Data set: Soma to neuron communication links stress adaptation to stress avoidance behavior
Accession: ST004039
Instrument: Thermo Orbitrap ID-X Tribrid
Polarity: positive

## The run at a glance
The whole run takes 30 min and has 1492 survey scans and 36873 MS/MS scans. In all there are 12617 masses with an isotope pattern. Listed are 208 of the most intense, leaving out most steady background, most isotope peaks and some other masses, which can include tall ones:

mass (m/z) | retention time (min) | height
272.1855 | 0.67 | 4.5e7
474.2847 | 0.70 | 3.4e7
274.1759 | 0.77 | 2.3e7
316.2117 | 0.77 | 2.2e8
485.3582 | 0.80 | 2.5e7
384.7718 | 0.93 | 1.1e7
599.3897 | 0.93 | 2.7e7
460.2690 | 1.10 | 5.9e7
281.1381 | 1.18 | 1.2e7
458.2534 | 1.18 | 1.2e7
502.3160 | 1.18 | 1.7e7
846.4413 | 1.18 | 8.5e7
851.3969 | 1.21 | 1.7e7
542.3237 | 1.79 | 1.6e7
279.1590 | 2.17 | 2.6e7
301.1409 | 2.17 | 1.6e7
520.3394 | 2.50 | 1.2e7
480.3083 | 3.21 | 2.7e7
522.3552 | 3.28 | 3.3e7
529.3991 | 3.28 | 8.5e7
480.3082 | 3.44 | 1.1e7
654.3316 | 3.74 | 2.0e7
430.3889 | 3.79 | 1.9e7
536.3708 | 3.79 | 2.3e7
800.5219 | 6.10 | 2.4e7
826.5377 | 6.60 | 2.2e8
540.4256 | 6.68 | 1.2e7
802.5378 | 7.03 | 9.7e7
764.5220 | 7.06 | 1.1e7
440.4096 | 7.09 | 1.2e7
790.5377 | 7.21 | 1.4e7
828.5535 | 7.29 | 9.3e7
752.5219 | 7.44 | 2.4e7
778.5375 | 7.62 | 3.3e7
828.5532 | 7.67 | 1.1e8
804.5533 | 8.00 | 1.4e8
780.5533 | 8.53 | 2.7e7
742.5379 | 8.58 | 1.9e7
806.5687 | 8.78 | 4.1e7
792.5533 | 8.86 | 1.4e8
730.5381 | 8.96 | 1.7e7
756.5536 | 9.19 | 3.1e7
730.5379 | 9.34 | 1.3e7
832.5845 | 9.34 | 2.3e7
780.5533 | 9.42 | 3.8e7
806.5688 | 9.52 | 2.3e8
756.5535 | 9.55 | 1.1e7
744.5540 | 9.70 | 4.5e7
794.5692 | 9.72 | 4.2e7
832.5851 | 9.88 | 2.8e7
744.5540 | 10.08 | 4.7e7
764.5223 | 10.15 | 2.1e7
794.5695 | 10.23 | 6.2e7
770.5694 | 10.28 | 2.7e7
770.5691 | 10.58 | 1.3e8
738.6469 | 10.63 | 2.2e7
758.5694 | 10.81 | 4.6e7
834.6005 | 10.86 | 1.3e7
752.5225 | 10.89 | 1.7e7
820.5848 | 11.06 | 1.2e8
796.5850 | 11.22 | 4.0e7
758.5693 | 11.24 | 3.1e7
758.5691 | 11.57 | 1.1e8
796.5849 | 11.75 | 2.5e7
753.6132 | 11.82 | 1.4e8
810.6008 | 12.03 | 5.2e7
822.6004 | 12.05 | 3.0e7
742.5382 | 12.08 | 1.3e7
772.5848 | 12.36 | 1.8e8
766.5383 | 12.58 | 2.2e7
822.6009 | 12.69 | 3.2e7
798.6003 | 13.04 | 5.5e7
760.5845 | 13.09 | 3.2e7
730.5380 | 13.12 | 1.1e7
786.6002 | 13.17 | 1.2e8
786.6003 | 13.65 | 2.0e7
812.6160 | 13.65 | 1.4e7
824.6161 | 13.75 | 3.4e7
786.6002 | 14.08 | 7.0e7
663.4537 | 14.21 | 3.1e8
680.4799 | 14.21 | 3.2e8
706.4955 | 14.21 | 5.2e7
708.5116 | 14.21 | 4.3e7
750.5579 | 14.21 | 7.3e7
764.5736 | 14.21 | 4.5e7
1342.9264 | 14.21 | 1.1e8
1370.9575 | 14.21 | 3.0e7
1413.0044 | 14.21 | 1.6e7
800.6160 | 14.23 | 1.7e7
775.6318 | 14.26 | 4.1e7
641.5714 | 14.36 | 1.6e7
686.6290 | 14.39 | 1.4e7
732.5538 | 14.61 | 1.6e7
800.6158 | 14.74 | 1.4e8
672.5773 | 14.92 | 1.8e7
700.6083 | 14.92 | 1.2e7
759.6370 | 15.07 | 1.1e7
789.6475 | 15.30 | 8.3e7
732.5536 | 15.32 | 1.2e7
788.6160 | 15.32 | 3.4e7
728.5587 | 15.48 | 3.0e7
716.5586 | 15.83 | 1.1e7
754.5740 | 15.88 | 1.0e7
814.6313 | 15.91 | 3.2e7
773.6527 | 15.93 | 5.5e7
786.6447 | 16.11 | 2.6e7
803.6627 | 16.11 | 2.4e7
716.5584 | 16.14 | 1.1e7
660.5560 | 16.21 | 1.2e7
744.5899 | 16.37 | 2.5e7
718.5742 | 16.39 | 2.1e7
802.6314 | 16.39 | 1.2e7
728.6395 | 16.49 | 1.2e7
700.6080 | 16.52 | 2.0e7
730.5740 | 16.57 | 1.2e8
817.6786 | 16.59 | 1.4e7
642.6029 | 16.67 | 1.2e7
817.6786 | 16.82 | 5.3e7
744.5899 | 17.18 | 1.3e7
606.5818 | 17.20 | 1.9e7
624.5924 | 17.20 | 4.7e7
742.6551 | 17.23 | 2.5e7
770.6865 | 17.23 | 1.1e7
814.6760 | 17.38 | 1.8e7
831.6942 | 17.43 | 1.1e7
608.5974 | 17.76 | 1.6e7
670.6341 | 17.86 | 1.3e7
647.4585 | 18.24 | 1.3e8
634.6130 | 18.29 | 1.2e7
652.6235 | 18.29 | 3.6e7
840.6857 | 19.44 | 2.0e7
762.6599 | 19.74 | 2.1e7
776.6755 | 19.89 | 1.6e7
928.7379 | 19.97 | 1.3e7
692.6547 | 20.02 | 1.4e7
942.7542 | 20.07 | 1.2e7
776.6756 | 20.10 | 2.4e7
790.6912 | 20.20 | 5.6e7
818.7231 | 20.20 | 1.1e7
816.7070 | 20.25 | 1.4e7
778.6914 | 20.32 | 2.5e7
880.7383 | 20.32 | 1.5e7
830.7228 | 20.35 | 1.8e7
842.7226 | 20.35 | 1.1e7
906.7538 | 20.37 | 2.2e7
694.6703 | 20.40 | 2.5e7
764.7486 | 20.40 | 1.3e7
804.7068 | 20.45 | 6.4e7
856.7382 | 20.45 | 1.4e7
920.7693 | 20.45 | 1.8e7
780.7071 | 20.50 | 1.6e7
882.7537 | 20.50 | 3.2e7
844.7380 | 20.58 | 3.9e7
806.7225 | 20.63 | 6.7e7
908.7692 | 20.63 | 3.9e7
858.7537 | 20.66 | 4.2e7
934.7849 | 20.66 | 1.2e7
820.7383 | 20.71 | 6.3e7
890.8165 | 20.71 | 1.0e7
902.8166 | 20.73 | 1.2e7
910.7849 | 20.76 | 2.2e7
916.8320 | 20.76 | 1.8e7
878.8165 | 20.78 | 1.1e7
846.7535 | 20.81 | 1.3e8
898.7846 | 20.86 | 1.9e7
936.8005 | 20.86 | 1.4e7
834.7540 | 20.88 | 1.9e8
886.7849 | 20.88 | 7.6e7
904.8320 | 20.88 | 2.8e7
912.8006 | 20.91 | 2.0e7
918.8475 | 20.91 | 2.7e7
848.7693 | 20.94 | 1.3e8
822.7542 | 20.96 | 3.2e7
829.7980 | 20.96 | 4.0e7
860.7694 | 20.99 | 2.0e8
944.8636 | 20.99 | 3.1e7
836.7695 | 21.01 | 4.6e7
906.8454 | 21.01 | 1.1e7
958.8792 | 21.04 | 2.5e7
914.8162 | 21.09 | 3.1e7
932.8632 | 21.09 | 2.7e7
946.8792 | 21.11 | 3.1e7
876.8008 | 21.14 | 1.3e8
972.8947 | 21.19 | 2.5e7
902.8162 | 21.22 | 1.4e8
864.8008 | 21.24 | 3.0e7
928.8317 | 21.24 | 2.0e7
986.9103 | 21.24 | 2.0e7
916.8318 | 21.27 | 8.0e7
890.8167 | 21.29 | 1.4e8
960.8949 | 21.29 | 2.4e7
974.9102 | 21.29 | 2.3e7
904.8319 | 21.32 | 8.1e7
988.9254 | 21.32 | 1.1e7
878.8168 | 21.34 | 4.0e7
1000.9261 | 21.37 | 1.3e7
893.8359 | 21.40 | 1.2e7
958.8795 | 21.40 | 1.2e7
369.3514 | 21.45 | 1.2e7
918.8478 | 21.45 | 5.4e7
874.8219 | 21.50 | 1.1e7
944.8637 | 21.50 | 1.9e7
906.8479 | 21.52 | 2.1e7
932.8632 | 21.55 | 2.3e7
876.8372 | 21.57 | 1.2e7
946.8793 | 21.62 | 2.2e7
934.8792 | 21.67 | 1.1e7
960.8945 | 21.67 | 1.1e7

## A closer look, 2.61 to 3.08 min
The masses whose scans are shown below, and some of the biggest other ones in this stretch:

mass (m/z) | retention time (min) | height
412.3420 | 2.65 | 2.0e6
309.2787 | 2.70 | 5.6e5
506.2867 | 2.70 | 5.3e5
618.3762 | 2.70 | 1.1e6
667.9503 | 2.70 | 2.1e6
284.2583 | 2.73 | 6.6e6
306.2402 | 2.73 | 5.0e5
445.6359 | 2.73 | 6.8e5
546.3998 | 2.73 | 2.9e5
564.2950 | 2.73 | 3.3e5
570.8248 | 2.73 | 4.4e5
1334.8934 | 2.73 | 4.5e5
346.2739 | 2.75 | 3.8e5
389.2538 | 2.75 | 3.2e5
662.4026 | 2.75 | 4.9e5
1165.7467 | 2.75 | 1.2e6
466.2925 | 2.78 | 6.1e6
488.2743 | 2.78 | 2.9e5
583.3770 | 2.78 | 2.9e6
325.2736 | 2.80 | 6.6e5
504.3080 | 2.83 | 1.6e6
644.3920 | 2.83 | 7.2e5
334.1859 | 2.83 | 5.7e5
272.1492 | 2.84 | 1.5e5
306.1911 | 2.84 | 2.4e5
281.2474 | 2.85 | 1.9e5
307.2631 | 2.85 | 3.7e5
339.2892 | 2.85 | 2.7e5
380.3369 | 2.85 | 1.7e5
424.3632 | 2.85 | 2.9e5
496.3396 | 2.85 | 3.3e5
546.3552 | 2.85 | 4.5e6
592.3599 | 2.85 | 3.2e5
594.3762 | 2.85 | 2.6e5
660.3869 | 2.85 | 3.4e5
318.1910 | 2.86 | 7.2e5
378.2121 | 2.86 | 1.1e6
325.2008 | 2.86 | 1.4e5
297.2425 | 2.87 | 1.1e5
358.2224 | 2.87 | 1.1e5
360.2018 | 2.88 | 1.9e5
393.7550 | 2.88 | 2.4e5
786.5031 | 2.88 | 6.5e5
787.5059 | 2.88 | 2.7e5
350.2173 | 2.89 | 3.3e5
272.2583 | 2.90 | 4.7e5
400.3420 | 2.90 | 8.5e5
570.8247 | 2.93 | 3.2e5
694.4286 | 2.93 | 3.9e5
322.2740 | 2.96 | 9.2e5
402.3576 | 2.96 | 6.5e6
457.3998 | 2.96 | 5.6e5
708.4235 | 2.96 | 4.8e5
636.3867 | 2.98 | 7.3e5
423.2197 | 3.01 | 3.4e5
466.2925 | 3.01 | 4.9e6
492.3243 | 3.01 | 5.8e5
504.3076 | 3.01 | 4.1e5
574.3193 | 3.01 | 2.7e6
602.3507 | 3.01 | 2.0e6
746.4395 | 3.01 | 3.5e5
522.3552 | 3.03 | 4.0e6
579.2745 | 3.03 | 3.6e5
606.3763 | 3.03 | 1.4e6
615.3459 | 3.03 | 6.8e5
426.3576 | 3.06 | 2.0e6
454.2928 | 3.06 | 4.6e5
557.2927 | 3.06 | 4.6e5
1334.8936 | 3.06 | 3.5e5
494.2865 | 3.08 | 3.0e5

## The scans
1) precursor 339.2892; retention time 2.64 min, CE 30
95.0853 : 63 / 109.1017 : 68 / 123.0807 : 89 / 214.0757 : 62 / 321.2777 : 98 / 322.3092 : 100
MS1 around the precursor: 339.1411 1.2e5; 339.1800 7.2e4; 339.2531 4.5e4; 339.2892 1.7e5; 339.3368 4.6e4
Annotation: Ion formula probably C21H39O3+. The spectrum may be mixed.
Peaks:
95.0853 = C7H11+
109.1017 = C8H13+
123.0807 = C8H11O+
321.2777 = C21H37O2+

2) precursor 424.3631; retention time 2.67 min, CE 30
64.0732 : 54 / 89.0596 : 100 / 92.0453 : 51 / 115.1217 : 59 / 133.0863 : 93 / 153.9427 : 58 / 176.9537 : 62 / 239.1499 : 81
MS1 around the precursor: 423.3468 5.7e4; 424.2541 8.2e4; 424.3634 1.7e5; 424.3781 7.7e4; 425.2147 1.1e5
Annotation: Likely Laureth-5, CCCCCCCCCCCCOCCOCCOCCOCCOCCO or a close isomer (C22H46O6, [M+NH4]+). Much of the strong signal is not assigned to this ion. The spectrum may be mixed.

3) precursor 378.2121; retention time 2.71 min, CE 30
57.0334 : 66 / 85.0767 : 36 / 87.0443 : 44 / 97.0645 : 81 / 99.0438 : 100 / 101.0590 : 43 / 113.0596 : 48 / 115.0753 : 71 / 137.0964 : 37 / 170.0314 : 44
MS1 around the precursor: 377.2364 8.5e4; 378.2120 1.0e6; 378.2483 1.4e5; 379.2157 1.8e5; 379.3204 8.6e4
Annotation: Likely formula C17H28O8 ([M+NH4]+, ion C17H32NO8+).
Ranked candidates for C17H28O8 [M+NH4]+:
0.28 C(OCC(COCC1CO1)(COCC1CO1)COCC1CO1)C1CO1
0.05 CCC(=O)OCC(COC(=O)CC)(COC(=O)CC)COC(=O)CC
0.67 none of these
Peaks:
57.0334 = C3H5O+
87.0443 = C4H7O2+
97.0645 = C6H9O+
99.0438 = C5H7O2+
101.0590 = C5H9O2+
113.0596 = C6H9O2+
115.0753 = C6H11O2+
137.0964 = C9H13O+

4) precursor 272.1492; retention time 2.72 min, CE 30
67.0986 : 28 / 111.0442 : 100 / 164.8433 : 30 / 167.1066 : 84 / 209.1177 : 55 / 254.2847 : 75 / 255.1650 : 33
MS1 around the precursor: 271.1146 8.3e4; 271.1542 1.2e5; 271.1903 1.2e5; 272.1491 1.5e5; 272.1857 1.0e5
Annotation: Likely formula C13H18O5 ([M+NH4]+, ion C13H22NO5+). The spectrum may be mixed.
Peaks:
111.0442 = C6H7O2+
167.1066 = C10H15O2+
209.1177 = C12H17O3+

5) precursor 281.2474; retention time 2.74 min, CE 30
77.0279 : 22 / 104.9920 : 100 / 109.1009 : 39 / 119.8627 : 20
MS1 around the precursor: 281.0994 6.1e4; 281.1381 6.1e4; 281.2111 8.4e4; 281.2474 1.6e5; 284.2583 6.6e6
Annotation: Ion formula probably C18H33O2+. Much of the strong signal is not assigned to this ion. The spectrum may be mixed.

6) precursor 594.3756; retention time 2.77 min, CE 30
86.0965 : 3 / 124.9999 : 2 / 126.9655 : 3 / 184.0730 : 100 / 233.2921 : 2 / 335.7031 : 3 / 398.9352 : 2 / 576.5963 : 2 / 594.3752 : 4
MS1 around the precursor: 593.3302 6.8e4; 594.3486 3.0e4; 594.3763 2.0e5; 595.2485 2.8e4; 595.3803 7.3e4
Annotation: Tentatively the lipid PC 21:1;O (C29H56NO9P, [M+H]+).
Peaks:
184.0730 = C5H15NO4P+
594.3752 = C29H57NO9P+ precursor

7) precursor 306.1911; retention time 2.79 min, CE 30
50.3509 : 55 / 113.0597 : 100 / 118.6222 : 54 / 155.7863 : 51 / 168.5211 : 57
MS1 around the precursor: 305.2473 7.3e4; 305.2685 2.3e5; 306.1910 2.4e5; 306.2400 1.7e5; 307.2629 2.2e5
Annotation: The ion is C14H28NO6+. This scan alone may not settle the call. The spectrum may be mixed.

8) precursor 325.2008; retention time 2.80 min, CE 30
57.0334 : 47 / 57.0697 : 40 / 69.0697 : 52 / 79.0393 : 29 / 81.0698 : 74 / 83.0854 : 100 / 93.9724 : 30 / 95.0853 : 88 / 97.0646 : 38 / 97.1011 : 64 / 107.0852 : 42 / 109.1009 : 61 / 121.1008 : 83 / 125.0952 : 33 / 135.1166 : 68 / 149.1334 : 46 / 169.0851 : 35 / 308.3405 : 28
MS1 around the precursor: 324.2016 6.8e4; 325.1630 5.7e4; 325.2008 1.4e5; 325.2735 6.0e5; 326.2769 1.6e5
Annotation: Ion formula probably C18H29O5+. The spectrum may be mixed.
Ranked candidates for C18H28O5 [M+H]+:
0.06 3-(2,5-dioxo-4-undecylfuran-3-yl)propanoic acid, CCCCCCCCCCCC1=C(CCC(=O)O)C(=O)OC1=O
0.04 5-[(Z)-dodec-5-enoyl]-2,2-dimethyl-1,3-dioxane-4,6-dione, CCCCCCC=CCCCC(=O)C1C(=O)OC(C)(C)OC1=O
0.90 none of these
Peaks:
57.0334 = C3H5O+
57.0697 = C4H9+
69.0697 = C5H9+
79.0393 = C2H7O3+
81.0698 = C6H9+
83.0854 = C6H11+
95.0853 = C7H11+
97.0646 = C6H9O+
97.1011 = C7H13+
107.0852 = C8H11+
109.1009 = C8H13+
121.1008 = C9H13+
125.0952 = C8H13O+
135.1166 = C10H15+
169.0851 = C9H13O3+

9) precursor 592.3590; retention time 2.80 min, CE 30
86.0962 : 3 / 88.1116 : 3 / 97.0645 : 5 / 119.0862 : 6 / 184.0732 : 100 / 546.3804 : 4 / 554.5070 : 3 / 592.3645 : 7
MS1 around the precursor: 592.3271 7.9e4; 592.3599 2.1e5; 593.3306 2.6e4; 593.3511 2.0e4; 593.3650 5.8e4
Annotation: Ion formula probably C29H55NO9P+. This scan alone may not settle the call.
Peaks:
97.0645 = C6H9O+
119.0862 = C9H11+
184.0732 = C5H15NO4P+
592.3645 = C29H55NO9P+ precursor

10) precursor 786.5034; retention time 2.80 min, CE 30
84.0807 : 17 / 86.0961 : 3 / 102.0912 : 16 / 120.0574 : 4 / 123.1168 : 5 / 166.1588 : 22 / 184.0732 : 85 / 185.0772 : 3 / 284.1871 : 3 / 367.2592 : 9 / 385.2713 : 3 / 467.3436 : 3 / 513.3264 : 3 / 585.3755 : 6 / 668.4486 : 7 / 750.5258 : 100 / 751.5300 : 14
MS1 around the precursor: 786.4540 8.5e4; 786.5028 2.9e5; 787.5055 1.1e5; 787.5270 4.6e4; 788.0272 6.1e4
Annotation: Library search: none. No confident formula. Precursor loses HCl to 750.5258. Small ions: 166.1588 C11H20N+, 123.1168 C9H15+, 102.0912 C5H12NO+, 84.0807 C5H10N+. Commonly read as 84.0807 (lysine or pipecolate immonium), though other structures fit.

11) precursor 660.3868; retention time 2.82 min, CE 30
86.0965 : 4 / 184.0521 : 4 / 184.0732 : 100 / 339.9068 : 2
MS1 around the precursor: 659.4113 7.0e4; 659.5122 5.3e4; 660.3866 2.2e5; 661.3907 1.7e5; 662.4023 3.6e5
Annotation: Ion formula probably C33H59NO10P+.
Peaks:
86.0965 = C5H12N+
184.0732 = C5H15NO4P+

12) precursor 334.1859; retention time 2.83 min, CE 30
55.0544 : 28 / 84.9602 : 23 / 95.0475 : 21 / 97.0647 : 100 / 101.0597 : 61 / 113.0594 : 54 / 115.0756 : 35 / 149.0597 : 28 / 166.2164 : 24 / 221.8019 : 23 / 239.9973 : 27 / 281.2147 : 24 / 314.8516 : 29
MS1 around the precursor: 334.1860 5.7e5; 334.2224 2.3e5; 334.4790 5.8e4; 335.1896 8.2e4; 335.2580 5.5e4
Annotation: Ion formula probably C15H28NO7+.
Peaks:
55.0544 = C4H7+
97.0647 = C6H9O+
101.0597 = C5H9O2+
113.0594 = C6H9O2+
115.0756 = C6H11O2+
149.0597 = C9H9O2+

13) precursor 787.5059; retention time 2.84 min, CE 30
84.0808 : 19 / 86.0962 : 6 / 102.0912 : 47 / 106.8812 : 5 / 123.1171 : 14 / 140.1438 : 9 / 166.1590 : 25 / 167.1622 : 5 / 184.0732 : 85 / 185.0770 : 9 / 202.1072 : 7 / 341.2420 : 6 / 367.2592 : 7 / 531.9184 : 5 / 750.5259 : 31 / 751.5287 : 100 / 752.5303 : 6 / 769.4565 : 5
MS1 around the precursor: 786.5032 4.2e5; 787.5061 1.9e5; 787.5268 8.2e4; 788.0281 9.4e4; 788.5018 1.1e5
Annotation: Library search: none. No confident formula. Precursor loses HCl to 751.5287. Small ions: 166.1590 C11H20N+, 102.0912 C5H12NO+, 86.0962 C5H12N+, 84.0808 C5H10N+. Commonly read as 84.0808 (lysine or pipecolate immonium), though other structures fit. The spectrum may be mixed.

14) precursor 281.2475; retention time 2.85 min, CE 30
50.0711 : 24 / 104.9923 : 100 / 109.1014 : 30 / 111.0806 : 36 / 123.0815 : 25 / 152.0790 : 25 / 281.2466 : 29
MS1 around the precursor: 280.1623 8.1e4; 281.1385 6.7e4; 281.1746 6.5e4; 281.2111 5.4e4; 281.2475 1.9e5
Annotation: Ion formula probably C18H33O2+. The spectrum may be mixed.

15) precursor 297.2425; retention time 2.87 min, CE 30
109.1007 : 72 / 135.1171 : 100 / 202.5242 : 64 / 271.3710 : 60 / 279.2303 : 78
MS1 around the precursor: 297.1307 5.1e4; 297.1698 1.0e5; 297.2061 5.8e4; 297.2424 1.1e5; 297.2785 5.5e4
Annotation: Tentatively the lipid FA 18:2;O (C18H32O3, [M+H]+). The spectrum may be mixed.

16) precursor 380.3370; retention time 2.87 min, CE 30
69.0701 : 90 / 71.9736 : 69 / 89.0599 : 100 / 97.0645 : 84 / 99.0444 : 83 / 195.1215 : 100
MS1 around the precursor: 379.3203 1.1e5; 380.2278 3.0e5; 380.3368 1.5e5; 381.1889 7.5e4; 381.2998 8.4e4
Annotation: [M+NH4]+ of C20H42O5; a weak lead is 3,6,9,12-Tetraoxatetracosan-1-ol, CCCCCCCCCCCCOCCOCCOCCOCCO or something close to it. The spectrum may be mixed.
Peaks:
69.0701 = C5H9+
97.0645 = C6H9O+
99.0444 = C5H7O2+
195.1215 = C8H19O5+

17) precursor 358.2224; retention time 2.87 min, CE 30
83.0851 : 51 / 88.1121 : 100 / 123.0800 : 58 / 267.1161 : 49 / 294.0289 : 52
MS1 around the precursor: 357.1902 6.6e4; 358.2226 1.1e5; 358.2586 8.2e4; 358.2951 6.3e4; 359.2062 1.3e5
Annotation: Ion formula probably C18H32NO6+. Another ion of the same compound would help confirm this. The spectrum may be mixed.
Peaks:
83.0851 = C6H11+
88.1121 = C5H14N+
123.0800 = C8H11O+

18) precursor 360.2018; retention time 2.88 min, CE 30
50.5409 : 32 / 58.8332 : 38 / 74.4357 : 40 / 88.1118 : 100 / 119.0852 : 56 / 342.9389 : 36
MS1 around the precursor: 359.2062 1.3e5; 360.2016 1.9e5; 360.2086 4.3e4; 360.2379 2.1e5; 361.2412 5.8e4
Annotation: Ion formula probably C17H30NO7+. This scan alone may not settle the call. The spectrum may be mixed.
Peaks:
88.1118 = C5H14N+
119.0852 = C9H11+

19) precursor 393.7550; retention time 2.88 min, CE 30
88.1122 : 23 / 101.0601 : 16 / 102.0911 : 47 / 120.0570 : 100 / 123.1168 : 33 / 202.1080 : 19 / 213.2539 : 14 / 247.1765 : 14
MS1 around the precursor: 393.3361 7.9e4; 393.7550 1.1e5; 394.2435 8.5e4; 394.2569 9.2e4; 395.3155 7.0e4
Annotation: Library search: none. No confident formula. Small ions: 123.1168 C9H15+, 102.0911 C5H12NO+, 88.1122 C5H14N+. The spectrum may be mixed.

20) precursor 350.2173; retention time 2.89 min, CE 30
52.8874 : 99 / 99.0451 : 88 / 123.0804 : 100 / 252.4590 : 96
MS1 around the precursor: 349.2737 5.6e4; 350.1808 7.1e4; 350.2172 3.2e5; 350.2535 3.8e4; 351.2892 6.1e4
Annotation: Ion formula probably C16H32NO7+. Much of the strong signal is not assigned to this ion.

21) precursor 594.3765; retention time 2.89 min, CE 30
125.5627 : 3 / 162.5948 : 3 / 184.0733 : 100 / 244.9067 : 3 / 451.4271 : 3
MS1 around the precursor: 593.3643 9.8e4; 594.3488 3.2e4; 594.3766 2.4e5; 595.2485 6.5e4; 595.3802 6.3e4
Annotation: Tentatively the lipid PC 21:1;O (C29H56NO9P, [M+H]+).
Peaks:
184.0733 = C5H15NO4P+

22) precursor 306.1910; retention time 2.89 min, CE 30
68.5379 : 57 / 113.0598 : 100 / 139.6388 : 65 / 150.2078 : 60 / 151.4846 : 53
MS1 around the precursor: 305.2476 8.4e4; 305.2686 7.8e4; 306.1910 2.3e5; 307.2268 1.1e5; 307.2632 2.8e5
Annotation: The ion is C14H28NO6+. This scan alone may not settle the call. Much of the strong signal is not assigned to this ion.

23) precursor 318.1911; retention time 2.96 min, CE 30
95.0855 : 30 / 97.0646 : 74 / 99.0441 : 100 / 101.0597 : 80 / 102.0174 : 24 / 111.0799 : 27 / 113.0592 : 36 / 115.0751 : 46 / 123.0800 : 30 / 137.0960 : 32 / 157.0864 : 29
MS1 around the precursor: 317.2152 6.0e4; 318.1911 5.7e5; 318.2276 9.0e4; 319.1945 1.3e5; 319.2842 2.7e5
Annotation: The ion is C15H28NO6+.
Peaks:
95.0855 = C7H11+
97.0646 = C6H9O+
99.0441 = C5H7O2+
101.0597 = C5H9O2+
111.0799 = C7H11O+
113.0592 = C6H9O2+
115.0751 = C6H11O2+
123.0800 = C8H11O+
137.0960 = C9H13O+
157.0864 = C8H13O3+

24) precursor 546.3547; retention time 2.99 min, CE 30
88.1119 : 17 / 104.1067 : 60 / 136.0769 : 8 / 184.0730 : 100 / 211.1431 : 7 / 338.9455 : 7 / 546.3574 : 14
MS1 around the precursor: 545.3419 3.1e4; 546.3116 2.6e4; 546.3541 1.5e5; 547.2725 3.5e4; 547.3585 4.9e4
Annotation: Level 3: LPC 20:3 | C28H52NO7P | [M+H]+.
Peaks:
88.1119 = C5H14N+
104.1067 = C5H14NO+
184.0730 = C5H15NO4P+
546.3574 = C28H53NO7P+ precursor

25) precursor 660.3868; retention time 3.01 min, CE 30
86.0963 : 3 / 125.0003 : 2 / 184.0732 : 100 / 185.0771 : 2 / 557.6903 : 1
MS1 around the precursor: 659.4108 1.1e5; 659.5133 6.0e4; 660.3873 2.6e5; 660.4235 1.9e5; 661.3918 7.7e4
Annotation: The ion is C33H59NO10P+.
Peaks:
184.0732 = C5H15NO4P+

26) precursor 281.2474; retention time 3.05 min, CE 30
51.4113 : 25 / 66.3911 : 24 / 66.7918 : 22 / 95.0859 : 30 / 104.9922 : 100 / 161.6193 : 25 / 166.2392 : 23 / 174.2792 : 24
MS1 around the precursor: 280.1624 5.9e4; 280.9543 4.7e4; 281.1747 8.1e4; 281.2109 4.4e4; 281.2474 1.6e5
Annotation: Ion formula probably C18H33O2+. This scan alone may not settle the call. Much of the strong signal is not assigned to this ion. The spectrum may be mixed.

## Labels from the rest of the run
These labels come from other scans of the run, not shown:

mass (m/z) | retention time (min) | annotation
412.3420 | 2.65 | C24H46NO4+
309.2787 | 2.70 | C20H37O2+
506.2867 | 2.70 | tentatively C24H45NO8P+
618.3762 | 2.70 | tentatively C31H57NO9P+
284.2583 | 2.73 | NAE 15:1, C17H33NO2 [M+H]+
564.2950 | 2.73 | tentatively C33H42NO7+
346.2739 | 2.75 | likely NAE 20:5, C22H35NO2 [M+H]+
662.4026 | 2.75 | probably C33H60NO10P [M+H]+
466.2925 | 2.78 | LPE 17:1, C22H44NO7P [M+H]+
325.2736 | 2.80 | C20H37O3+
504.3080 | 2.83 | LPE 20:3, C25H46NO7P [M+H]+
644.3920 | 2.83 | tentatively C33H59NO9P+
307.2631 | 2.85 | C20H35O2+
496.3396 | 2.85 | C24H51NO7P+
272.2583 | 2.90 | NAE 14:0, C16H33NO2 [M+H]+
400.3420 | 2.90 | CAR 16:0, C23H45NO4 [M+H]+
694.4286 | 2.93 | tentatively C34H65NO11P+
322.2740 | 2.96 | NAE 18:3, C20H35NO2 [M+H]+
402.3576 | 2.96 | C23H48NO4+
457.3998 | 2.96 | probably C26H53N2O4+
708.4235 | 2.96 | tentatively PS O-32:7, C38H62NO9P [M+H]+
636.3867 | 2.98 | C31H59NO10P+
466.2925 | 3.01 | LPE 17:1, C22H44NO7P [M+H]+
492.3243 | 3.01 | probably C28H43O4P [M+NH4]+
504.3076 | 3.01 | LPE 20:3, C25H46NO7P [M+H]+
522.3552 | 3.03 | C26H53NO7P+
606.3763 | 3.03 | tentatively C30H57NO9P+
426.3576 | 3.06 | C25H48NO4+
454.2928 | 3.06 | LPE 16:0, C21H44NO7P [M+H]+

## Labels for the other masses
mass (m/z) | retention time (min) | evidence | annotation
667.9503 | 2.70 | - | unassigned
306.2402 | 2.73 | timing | probably [M+Na]+ of the molecule that gives 284.2583 (NAE 15:1)
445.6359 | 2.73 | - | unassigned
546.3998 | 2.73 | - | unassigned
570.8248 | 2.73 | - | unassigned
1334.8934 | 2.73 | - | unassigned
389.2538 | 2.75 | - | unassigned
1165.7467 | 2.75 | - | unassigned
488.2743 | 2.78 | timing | probably [M+Na]+ of the molecule that gives 466.2925 (LPE 17:1)
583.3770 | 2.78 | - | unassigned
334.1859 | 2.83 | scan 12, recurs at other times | tentatively C15H28NO7+ (perhaps background, or a peak's tail)
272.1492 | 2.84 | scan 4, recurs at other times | probably C13H18O5 [M+NH4]+ (the spectrum may be mixed) (perhaps background, or a peak's tail)
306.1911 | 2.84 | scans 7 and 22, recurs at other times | probably C14H28NO6+ (the spectrum may be mixed) (perhaps background, or a peak's tail)
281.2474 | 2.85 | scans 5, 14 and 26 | tentatively C18H33O2+ (the spectrum may be mixed)
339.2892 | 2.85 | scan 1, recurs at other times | tentatively C21H39O3+ (the spectrum may be mixed) (perhaps background, or a peak's tail)
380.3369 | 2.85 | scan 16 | tentatively 3,6,9,12-Tetraoxatetracosan-1-ol or an isomer, C20H42O5 [M+NH4]+ (the spectrum may be mixed), usually a lab contaminant
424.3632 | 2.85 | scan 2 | likely Laureth-5 or an isomer, C22H46O6 [M+NH4]+ (the spectrum may be mixed), usually a lab contaminant
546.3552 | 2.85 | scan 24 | LPC 20:3, C28H52NO7P [M+H]+
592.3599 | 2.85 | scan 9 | tentatively C29H55NO9P+
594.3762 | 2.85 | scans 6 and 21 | tentatively PC 21:1;O, C29H56NO9P [M+H]+
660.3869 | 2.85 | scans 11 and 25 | tentatively C33H59NO10P+
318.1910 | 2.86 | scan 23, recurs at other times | C15H28NO6+ (perhaps background, or a peak's tail)
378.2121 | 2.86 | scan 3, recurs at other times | probably C17H28O8 [M+NH4]+ (perhaps background, or a peak's tail)
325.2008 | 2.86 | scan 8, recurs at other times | tentatively C18H29O5+ (the spectrum may be mixed) (perhaps background, or a peak's tail)
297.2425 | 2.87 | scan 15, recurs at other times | tentatively FA 18:2;O, C18H32O3 [M+H]+ (the spectrum may be mixed) (perhaps background, or a peak's tail)
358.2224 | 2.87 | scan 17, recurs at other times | tentatively C18H32NO6+ (the spectrum may be mixed) (perhaps background, or a peak's tail)
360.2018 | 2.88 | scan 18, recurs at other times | tentatively C17H30NO7+ (the spectrum may be mixed) (perhaps background, or a peak's tail)
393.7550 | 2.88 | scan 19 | unassigned
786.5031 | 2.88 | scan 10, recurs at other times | unassigned (perhaps background, or a peak's tail)
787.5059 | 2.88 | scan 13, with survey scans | probably an isotope peak of 786.5031
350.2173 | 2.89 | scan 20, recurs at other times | tentatively C16H32NO7+ (the spectrum may be mixed) (perhaps background, or a peak's tail)
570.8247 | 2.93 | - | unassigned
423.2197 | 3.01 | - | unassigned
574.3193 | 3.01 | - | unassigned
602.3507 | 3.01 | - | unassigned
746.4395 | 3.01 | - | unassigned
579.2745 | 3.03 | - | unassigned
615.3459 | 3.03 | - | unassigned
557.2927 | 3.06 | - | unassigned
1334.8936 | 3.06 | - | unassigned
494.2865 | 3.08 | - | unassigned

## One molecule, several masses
- At 2.73 min, 2 masses probably come from one molecule, NAE 15:1 (C17H33NO2): 284.2583 [M+H]+ and 306.2402 [M+Na]+.
- At 2.78 min, 2 masses probably come from one molecule, LPE 17:1 (C22H44NO7P): 466.2925 [M+H]+ and 488.2743 [M+Na]+.